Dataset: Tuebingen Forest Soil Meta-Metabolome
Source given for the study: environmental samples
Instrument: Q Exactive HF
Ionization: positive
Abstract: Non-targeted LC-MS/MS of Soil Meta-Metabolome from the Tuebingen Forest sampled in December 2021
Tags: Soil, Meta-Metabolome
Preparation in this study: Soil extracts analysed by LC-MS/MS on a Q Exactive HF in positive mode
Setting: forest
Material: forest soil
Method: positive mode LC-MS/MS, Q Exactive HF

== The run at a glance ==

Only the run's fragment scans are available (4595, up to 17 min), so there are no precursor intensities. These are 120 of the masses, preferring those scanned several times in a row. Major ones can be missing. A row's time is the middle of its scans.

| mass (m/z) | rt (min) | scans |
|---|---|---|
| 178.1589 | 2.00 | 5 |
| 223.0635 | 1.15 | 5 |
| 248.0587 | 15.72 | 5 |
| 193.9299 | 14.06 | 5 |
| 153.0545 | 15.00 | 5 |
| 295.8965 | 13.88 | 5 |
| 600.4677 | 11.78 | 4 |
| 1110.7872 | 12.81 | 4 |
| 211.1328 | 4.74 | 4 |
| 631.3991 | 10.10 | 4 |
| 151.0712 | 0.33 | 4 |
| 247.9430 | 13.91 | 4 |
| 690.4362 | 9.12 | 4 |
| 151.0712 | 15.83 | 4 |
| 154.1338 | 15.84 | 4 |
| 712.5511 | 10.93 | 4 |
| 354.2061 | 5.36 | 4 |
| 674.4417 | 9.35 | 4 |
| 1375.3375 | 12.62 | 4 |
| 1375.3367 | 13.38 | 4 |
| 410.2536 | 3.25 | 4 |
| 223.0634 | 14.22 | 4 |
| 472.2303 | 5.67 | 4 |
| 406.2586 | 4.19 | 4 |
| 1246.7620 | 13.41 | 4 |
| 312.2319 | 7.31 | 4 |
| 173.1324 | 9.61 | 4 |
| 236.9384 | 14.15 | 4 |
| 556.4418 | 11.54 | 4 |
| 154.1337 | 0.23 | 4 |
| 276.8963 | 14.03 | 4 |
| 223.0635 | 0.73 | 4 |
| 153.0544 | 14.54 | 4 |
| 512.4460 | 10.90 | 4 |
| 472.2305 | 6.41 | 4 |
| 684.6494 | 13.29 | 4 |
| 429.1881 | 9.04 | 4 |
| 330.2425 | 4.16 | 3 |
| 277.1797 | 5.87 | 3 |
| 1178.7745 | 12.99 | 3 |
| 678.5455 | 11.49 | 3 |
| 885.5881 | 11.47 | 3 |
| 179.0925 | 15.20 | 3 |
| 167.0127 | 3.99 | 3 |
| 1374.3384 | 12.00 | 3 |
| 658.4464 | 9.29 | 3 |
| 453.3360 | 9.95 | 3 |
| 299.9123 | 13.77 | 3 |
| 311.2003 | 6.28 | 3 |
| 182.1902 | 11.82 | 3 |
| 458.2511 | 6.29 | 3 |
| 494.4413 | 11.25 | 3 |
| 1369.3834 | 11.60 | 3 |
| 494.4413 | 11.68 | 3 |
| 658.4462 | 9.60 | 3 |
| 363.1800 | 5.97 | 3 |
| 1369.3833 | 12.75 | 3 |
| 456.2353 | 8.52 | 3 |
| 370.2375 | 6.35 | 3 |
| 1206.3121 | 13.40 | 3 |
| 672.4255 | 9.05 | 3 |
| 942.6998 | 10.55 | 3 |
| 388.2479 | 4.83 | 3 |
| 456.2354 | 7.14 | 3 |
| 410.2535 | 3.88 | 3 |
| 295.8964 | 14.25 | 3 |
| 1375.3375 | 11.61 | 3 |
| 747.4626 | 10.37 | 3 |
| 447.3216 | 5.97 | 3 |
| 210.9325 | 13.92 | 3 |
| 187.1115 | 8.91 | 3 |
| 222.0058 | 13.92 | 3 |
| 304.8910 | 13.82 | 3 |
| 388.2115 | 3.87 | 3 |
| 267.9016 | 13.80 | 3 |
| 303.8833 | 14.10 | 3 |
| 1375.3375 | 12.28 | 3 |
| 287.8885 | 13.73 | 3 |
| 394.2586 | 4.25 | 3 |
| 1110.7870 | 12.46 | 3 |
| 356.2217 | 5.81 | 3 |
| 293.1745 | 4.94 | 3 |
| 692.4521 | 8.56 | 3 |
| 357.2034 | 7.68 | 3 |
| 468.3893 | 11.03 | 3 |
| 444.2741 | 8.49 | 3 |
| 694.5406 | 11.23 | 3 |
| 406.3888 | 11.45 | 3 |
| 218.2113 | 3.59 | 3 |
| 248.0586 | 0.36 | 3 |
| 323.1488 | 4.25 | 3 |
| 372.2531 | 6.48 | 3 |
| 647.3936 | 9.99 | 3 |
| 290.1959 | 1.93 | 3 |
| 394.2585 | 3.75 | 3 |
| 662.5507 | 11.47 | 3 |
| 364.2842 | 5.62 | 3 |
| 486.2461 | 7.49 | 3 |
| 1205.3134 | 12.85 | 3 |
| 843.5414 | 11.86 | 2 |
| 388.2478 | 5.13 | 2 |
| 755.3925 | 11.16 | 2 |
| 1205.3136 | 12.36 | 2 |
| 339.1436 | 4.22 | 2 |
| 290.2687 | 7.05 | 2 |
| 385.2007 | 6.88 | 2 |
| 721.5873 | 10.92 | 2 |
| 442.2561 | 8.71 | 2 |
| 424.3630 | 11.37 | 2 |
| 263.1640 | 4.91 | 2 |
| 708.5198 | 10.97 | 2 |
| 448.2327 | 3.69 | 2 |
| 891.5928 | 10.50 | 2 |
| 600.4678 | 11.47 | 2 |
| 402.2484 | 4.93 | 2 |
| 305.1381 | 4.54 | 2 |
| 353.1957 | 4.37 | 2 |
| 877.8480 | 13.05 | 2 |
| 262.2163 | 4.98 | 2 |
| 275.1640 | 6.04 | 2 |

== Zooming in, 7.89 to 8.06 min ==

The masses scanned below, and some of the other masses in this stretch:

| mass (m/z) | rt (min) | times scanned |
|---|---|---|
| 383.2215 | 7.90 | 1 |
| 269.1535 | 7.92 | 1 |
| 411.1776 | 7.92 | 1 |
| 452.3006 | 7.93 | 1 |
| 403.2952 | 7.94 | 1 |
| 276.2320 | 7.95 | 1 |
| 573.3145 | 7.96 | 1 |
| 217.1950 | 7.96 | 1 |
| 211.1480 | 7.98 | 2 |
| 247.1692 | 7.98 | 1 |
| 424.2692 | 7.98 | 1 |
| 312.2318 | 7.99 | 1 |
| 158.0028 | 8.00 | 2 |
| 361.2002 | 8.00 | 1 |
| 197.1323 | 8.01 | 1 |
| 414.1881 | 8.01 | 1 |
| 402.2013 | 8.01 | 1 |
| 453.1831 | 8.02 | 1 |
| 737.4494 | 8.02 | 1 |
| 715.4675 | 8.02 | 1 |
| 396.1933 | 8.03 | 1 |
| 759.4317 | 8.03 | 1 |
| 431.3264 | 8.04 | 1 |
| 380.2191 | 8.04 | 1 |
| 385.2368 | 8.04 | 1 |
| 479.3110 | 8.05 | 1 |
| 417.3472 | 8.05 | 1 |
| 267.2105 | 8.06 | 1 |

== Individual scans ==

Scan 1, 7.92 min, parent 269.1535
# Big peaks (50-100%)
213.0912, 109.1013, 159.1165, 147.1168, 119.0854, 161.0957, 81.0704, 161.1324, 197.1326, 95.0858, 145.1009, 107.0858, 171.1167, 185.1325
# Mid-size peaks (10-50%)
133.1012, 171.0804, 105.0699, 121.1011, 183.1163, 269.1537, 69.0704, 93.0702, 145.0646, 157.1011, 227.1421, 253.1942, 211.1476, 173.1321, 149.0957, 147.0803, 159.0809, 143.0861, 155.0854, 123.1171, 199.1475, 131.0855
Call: Best ion formula, uncertain: C18H21O2+.
Assigned peaks:
- 69.0704 = C5H9+
- 81.0704 = C6H9+ (loss of C12H12O2)
- 93.0702 = C7H9+ (loss of C11H12O2)
- 95.0858 = C7H11+ (loss of C11H10O2)
- 105.0699 = C8H9+ (loss of C10H12O2)
- 107.0858 = C8H11+ (loss of C10H10O2)
- 109.1013 = C8H13+ (loss of C10H8O2)
- 119.0854 = C9H11+ (loss of C9H10O2)
- 123.1171 = C9H15+ (loss of C9H6O2)
- 143.0861 = C11H11+ (loss of C7H10O2)
- 145.0646 = C10H9O+ (loss of C8H12O)
- 147.0803 = C10H11O+ (loss of C8H10O)
- 149.0957 = C10H13O+ (loss of C8H8O)
- 155.0854 = C12H11+ (loss of C6H10O2)
- 157.1011 = C12H13+ (loss of C6H8O2)
- 159.0809 = C11H11O+ (loss of C7H10O)
- 161.0957 = C11H13O+ (loss of C7H8O)
- 161.1324 = C12H17+ (loss of C6H4O2)
- 171.0804 = C12H11O+ (loss of C6H10O)
- 183.1163 = C14H15+ (loss of C4H6O2)
- 185.1325 = C14H17+ (loss of C4H4O2)
- 197.1326 = C15H17+ (loss of C3H4O2)
- 199.1475 = C15H19+ (loss of C3H2O2)
- 211.1476 = C16H19+ (loss of C2H2O2)
- 213.0912 = C14H13O2+ (loss of C4H8)
- 269.1537 = C18H21O2+ precursor

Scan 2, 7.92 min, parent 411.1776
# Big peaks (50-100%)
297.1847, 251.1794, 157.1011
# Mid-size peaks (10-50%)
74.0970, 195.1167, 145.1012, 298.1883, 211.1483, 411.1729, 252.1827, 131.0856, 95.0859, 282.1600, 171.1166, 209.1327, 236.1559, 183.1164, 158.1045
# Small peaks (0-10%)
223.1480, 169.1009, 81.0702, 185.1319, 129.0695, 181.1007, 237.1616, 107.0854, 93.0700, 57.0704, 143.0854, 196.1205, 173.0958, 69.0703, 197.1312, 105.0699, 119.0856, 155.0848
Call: Best ion formula, uncertain: C22H28NaO6+. This scan alone may not settle the call.
Assigned peaks:
- 57.0704 = C4H9+
- 69.0703 = C5H9+
- 81.0702 = C6H9+
- 93.0700 = C7H9+
- 95.0859 = C7H11+
- 105.0699 = C8H9+
- 107.0854 = C8H11+
- 119.0856 = C9H11+
- 129.0695 = C10H9+
- 143.0854 = C11H11+
- 155.0848 = C12H11+
- 157.1011 = C12H13+
- 169.1009 = C13H13+
- 173.0958 = C12H13O+
- 181.1007 = C14H13+
- 183.1164 = C14H15+
- 185.1319 = C14H17+
- 195.1167 = C15H15+
- 209.1327 = C16H17+
- 211.1483 = C16H19+
- 223.1480 = C17H19+ (loss of C5H9NaO6)
- 236.1559 = C18H20+•
- 251.1794 = C19H23+ (loss of C3H5NaO6)
- 282.1600 = C17H23NaO2+•
- 297.1847 = C20H25O2+ (loss of C2H3NaO4)

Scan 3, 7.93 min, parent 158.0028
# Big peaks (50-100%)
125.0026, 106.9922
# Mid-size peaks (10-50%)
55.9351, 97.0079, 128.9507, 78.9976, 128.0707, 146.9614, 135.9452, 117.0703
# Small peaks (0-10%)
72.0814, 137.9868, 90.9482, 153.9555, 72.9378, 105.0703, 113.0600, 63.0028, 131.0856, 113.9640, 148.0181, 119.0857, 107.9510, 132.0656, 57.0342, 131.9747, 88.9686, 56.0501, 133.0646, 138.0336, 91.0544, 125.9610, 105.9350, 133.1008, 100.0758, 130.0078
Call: Unassigned.

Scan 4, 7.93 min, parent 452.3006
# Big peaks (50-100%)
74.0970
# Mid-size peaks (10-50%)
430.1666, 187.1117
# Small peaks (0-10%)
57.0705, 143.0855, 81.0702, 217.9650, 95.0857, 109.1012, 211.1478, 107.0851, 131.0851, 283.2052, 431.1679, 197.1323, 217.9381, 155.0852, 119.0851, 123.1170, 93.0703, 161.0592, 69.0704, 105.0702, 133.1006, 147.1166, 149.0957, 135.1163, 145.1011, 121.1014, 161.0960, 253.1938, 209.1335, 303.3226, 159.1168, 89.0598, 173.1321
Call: Best ion formula, uncertain: C25H42NO6+.
Assigned peaks:
- 57.0705 = C4H9+
- 69.0704 = C5H9+
- 81.0702 = C6H9+
- 93.0703 = C7H9+
- 95.0857 = C7H11+
- 107.0851 = C8H11+
- 109.1012 = C8H13+
- 119.0851 = C9H11+
- 123.1170 = C9H15+
- 143.0855 = C11H11+
- 155.0852 = C12H11+
- 161.0592 = C10H9O2+
- 187.1117 = C13H15O+
- 197.1323 = C15H17+
- 211.1478 = C16H19+

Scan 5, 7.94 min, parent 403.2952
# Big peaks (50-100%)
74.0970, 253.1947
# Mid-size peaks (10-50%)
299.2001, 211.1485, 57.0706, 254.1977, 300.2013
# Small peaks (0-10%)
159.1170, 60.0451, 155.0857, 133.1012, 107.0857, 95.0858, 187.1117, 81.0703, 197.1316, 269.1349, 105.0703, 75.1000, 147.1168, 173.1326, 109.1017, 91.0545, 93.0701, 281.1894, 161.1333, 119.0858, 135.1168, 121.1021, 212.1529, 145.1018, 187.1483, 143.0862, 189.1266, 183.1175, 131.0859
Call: Best ion formula, uncertain: C24H39N2O3+. This ion alone may not settle the call.
Assigned peaks:
- 57.0706 = C4H9+
- 60.0451 = C2H6NO+
- 74.0970 = C4H12N+
- 81.0703 = C6H9+
- 95.0858 = C7H11+
- 105.0703 = C8H9+
- 107.0857 = C8H11+
- 155.0857 = C12H11+
- 187.1117 = C13H15O+
- 211.1485 = C16H19+ (loss of C8H20N2O3)
- 253.1947 = C19H25+ (loss of C5H14N2O3)
- 299.2001 = C20H27O2+ (loss of C4H12N2O)

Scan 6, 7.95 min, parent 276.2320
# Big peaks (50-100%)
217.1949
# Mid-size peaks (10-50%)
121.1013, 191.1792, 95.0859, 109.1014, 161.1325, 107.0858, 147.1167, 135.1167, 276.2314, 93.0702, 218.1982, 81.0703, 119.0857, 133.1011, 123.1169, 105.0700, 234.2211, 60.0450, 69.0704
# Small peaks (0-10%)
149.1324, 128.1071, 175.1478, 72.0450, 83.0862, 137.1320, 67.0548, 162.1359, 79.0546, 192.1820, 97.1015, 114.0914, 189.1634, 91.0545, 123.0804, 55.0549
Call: Best ion formula, uncertain: C18H30NO+.
Assigned peaks:
- 60.0450 = C2H6NO+
- 67.0548 = C5H7+
- 69.0704 = C5H9+
- 72.0450 = C3H6NO+
- 79.0546 = C6H7+ (loss of C12H23NO)
- 81.0703 = C6H9+ (loss of C12H21NO)
- 83.0862 = C6H11+ (loss of C12H19NO)
- 93.0702 = C7H9+ (loss of C11H21NO)
- 95.0859 = C7H11+ (loss of C11H19NO)
- 97.1015 = C7H13+ (loss of C11H17NO)
- 105.0700 = C8H9+ (loss of C10H21NO)
- 107.0858 = C8H11+ (loss of C10H19NO)
- 109.1014 = C8H13+ (loss of C10H17NO)
- 114.0914 = C6H12NO+ (loss of C12H18)
- 119.0857 = C9H11+ (loss of C9H19NO)
- 123.1169 = C9H15+ (loss of C9H15NO)
- 128.1071 = C7H14NO+ (loss of C11H16)
- 137.1320 = C10H17+ (loss of C8H13NO)
- 149.1324 = C11H17+ (loss of C7H13NO)
- 161.1325 = C12H17+ (loss of C6H13NO)
- 175.1478 = C13H19+ (loss of C5H11NO)
- 189.1634 = C14H21+ (loss of C4H9NO)
- 191.1792 = C14H23+ (loss of C4H7NO)
- 217.1949 = C16H25+ (loss of C2H5NO)
- 234.2211 = C16H28N+ (loss of C2H2O)
- 276.2314 = C18H30NO+ precursor

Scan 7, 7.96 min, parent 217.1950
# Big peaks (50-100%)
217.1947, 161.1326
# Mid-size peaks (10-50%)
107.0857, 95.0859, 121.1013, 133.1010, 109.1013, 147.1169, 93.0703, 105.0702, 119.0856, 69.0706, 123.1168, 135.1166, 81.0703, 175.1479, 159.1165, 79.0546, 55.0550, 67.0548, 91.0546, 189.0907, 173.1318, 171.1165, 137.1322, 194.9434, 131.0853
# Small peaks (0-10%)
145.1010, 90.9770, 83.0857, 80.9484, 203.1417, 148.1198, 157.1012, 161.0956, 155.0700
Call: Composition C16H25+; not identified further.
Assigned peaks:
- 55.0550 = C4H7+ (loss of C12H18)
- 67.0548 = C5H7+ (loss of C11H18)
- 69.0706 = C5H9+ (loss of C11H16)
- 79.0546 = C6H7+ (loss of C10H18)
- 81.0703 = C6H9+ (loss of C10H16)
- 83.0857 = C6H11+ (loss of C10H14)
- 91.0546 = C7H7+ (loss of C9H18)
- 93.0703 = C7H9+ (loss of C9H16)
- 95.0859 = C7H11+ (loss of C9H14)
- 105.0702 = C8H9+ (loss of C8H16)
- 107.0857 = C8H11+ (loss of C8H14)
- 109.1013 = C8H13+ (loss of C8H12)
- 119.0856 = C9H11+ (loss of C7H14)
- 123.1168 = C9H15+ (loss of C7H10)
- 137.1322 = C10H17+ (loss of C6H8)
- 161.1326 = C12H17+ (loss of C4H8)
- 175.1479 = C13H19+ (loss of C3H6)
- 217.1947 = C16H25+ precursor

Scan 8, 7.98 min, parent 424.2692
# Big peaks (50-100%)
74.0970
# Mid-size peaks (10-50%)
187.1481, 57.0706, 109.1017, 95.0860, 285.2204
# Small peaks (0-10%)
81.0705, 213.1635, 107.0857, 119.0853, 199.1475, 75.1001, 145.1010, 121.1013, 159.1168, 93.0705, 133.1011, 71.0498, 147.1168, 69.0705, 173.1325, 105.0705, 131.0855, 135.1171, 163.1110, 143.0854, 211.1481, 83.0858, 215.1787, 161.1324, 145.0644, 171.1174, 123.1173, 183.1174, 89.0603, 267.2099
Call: Best ion formula, uncertain: C23H38NO6+. This ion alone may not settle the call.
Assigned peaks:
- 57.0706 = C4H9+
- 69.0705 = C5H9+
- 71.0498 = C4H7O+
- 74.0970 = C4H12N+
- 81.0705 = C6H9+
- 83.0858 = C6H11+
- 93.0705 = C7H9+
- 95.0860 = C7H11+
- 105.0705 = C8H9+
- 107.0857 = C8H11+
- 109.1017 = C8H13+
- 119.0853 = C9H11+
- 143.0854 = C11H11+
- 163.1110 = C11H15O+
- 187.1481 = C14H19+
- 199.1475 = C15H19+
- 211.1481 = C16H19+
- 213.1635 = C16H21+
- 215.1787 = C16H23+

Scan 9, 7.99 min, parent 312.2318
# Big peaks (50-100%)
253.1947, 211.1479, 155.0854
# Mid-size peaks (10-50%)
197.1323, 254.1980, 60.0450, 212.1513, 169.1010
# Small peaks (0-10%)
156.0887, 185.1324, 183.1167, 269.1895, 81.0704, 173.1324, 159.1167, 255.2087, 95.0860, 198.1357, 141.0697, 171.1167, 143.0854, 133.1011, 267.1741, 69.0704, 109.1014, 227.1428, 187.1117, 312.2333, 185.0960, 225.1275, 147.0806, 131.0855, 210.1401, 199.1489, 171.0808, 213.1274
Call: Composition C21H30NO+; not identified further.
Assigned peaks:
- 60.0450 = C2H6NO+
- 81.0704 = C6H9+
- 95.0860 = C7H11+
- 141.0697 = C11H9+ (loss of C10H21NO)
- 143.0854 = C11H11+ (loss of C10H19NO)
- 155.0854 = C12H11+ (loss of C9H19NO)
- 169.1010 = C13H13+ (loss of C8H17NO)
- 183.1167 = C14H15+ (loss of C7H15NO)
- 185.1324 = C14H17+ (loss of C7H13NO)
- 197.1323 = C15H17+ (loss of C6H13NO)
- 211.1479 = C16H19+ (loss of C5H11NO)
- 253.1947 = C19H25+ (loss of C2H5NO)
- 267.1741 = C19H23O+ (loss of C2H7N)
- 269.1895 = C19H25O+ (loss of C2H5N)
- 312.2333 = C21H30NO+ precursor

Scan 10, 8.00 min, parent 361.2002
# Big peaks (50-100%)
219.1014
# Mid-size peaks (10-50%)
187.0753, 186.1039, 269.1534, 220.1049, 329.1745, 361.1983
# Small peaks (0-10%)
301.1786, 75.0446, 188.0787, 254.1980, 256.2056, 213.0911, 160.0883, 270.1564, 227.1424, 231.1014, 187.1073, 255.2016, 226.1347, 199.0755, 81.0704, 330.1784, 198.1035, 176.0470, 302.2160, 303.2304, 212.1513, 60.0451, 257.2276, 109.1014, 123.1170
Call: Likely formula C21H28O5 ([M+H]+, ion C21H29O5+).
Chance of each structure for C21H28O5 [M+H]+:
- COC(=O)c1cc2c(cc1OC)C1(C)CCCC(C)(C(=O)OC)C1CC2, p=41%
- COC(=O)C1(C)CCCC2(C)c3cc(OC)c(OC(C)=O)cc3CCC12, p=10%
- COC(=O)C1(C)CCCC2(C)c3cc(OCCC(=O)O)ccc3CCC12, p=5%
- none of these, p=44%
Assigned peaks:
- 75.0446 = C3H7O2+
- 186.1039 = C13H14O+•
- 187.0753 = C12H11O2+ (loss of C9H18O3)
- 213.0911 = C14H13O2+ (loss of C7H16O3)
- 219.1014 = C13H15O3+ (loss of C8H14O2)
- 227.1424 = C16H19O+ (loss of C5H10O4)
- 231.1014 = C14H15O3+ (loss of C7H14O2)
- 269.1534 = C18H21O2+ (loss of C3H8O3)
- 329.1745 = C20H25O4+ (loss of CH4O)
- 361.1983 = C21H29O5+ precursor

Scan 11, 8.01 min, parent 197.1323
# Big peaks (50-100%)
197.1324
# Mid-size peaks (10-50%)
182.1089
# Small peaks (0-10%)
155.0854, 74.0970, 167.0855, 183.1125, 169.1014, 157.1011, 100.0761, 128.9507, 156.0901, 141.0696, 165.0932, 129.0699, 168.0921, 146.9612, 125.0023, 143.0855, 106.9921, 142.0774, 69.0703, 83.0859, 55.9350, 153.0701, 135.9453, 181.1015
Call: Composition C15H17+; not identified further.
Assigned peaks:
- 129.0699 = C10H9+ (loss of C5H8)
- 141.0696 = C11H9+ (loss of C4H8)
- 155.0854 = C12H11+ (loss of C3H6)
- 157.1011 = C12H13+ (loss of C3H4)
- 167.0855 = C13H11+ (loss of C2H6)
- 169.1014 = C13H13+ (loss of C2H4)
- 182.1089 = C14H14+•
- 197.1324 = C15H17+ precursor

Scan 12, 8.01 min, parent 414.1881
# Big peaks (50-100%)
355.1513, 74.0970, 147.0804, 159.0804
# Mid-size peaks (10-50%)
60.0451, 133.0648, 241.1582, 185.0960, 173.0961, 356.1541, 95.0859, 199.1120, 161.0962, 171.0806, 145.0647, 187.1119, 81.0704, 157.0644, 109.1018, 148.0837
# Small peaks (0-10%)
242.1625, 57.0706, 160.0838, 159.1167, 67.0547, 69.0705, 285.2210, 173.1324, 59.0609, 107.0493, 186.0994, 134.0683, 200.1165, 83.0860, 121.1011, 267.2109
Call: Fragments with one fitting formula: 95.0859 C7H11+, 67.0547 C5H7+.

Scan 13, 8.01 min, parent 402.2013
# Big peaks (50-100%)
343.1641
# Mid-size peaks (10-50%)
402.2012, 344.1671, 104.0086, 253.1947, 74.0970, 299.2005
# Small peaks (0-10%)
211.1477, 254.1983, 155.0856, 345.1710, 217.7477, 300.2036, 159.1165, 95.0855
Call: Candidate ion formulas, none certain: C22H29FN3OS+, score 0.84. If right, neutral C22H28FN3OS, [M+H]+. Under C22H29FN3OS+: assigned ions: 343.1641 C20H24FN2S+, 253.1947 C19H25+, 211.1477 C16H19+, 74.0970 C4H12N+.

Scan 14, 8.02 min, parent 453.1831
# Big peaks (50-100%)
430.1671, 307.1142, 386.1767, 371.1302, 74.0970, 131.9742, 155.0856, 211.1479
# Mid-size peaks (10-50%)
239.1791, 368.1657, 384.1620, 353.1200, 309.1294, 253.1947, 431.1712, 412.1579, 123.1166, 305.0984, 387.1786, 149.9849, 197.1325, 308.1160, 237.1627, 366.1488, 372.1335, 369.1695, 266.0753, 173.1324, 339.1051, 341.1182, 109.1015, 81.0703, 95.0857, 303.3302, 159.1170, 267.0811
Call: Fragments with one fitting formula: 155.0856 C12H11+, 123.1166 C9H15+, 109.1015 C8H13+, 95.0857 C7H11+, 81.0703 C6H9+.

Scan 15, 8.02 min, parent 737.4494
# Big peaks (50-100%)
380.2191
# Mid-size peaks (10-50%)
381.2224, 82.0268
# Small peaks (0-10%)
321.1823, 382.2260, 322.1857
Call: Best ion formula, uncertain: C44H62N2NaO6+.
Assigned peaks:
- 82.0268 = C2H5NNaO+
- 321.1823 = C20H26NaO2+
- 380.2191 = C22H31NNaO3+

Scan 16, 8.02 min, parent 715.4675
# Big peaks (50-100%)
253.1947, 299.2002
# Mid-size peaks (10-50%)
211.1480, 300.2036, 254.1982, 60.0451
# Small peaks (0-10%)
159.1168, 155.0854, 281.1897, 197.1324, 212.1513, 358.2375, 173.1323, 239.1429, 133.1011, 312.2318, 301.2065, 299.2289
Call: Composition C44H63N2O6+; not identified further.
Chance of each structure for C22H31NO3 [2M+H]+:
- CC(=O)NC1CC2C(C)(C(=O)O)CCCC2(C)c2ccc(C(C)C)cc21 (in silico), p=21%
- none of these, p=79%
Assigned peaks:
- 60.0451 = C2H6NO+
- 155.0854 = C12H11+
- 197.1324 = C15H17+
- 211.1480 = C16H19+
- 253.1947 = C19H25+
- 281.1897 = C20H25O+
- 299.2002 = C20H27O2+
- 358.2375 = C22H32NO3+

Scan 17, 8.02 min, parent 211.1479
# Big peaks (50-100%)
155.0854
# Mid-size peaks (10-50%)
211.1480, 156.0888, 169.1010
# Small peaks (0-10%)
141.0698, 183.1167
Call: Composition C16H19+; not identified further.
Assigned peaks:
- 141.0698 = C11H9+ (loss of C5H10)
- 155.0854 = C12H11+ (loss of C4H8)
- 169.1010 = C13H13+ (loss of C3H6)
- 211.1480 = C16H19+ precursor

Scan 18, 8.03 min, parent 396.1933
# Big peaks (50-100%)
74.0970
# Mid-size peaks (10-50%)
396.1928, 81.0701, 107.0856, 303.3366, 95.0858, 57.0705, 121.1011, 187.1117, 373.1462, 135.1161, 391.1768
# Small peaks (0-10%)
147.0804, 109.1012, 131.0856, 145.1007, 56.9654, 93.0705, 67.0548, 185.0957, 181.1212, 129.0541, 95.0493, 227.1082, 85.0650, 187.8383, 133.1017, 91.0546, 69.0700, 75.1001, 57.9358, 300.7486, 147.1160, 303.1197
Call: Likely formula C22H31NO3 ([M+K]+, ion C22H31KNO3+). This ion alone may not settle the call.
Assigned peaks:
- 57.0705 = C4H9+
- 67.0548 = C5H7+
- 69.0700 = C5H9+
- 74.0970 = C4H12N+
- 81.0701 = C6H9+
- 85.0650 = C5H9O+
- 91.0546 = C7H7+
- 93.0705 = C7H9+
- 95.0493 = C6H7O+
- 95.0858 = C7H11+
- 107.0856 = C8H11+
- 109.1012 = C8H13+
- 129.0541 = C6H9O3+
- 147.0804 = C10H11O+
- 185.0957 = C13H13O+
- 187.1117 = C13H15O+
- 396.1928 = C22H31KNO3+ precursor

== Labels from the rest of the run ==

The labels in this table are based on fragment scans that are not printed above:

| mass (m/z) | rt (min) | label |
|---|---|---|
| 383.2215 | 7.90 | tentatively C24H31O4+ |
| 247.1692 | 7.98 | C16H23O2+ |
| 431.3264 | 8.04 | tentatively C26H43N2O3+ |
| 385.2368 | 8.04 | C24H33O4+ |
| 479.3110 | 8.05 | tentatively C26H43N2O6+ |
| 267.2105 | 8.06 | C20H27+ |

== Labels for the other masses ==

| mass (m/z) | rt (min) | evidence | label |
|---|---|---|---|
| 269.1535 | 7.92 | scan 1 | tentatively C18H21O2+ |
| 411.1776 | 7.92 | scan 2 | tentatively C22H28NaO6+ |
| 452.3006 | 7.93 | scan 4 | tentatively C25H42NO6+ |
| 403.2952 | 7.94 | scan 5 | tentatively C24H39N2O3+ |
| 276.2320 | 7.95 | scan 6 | tentatively C18H30NO+ |
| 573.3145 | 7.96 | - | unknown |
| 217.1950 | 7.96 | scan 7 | C16H25+ |
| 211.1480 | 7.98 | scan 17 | C16H19+ |
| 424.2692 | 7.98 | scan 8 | tentatively C23H38NO6+ |
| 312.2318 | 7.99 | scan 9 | C21H30NO+ |
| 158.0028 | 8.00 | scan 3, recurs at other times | unknown (perhaps background, or a peak's tail) |
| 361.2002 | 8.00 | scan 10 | probably C21H28O5 [M+H]+ |
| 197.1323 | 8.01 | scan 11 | C15H17+ |
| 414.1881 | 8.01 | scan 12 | unknown |
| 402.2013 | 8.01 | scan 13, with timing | probably [M+2Na-H]+ of the molecule that gives 396.1933 (C22H31NO3) |
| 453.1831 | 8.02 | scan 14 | unknown |
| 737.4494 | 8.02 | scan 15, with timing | probably [2M+Na]+ of the molecule that gives 396.1933 (C22H31NO3) |
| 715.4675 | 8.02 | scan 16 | C44H63N2O6+ |
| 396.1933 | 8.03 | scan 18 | probably C22H31NO3 [M+K]+ |
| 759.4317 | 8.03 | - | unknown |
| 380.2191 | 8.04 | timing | probably [M+Na]+ of the molecule that gives 396.1933 (C22H31NO3) |
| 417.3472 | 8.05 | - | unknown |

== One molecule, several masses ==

- At 8.03 min, 4 masses probably come from one molecule, C22H31NO3: 396.1933 [M+K]+, 380.2191 [M+Na]+, 402.2013 [M+2Na-H]+ and 737.4494 [2M+Na]+.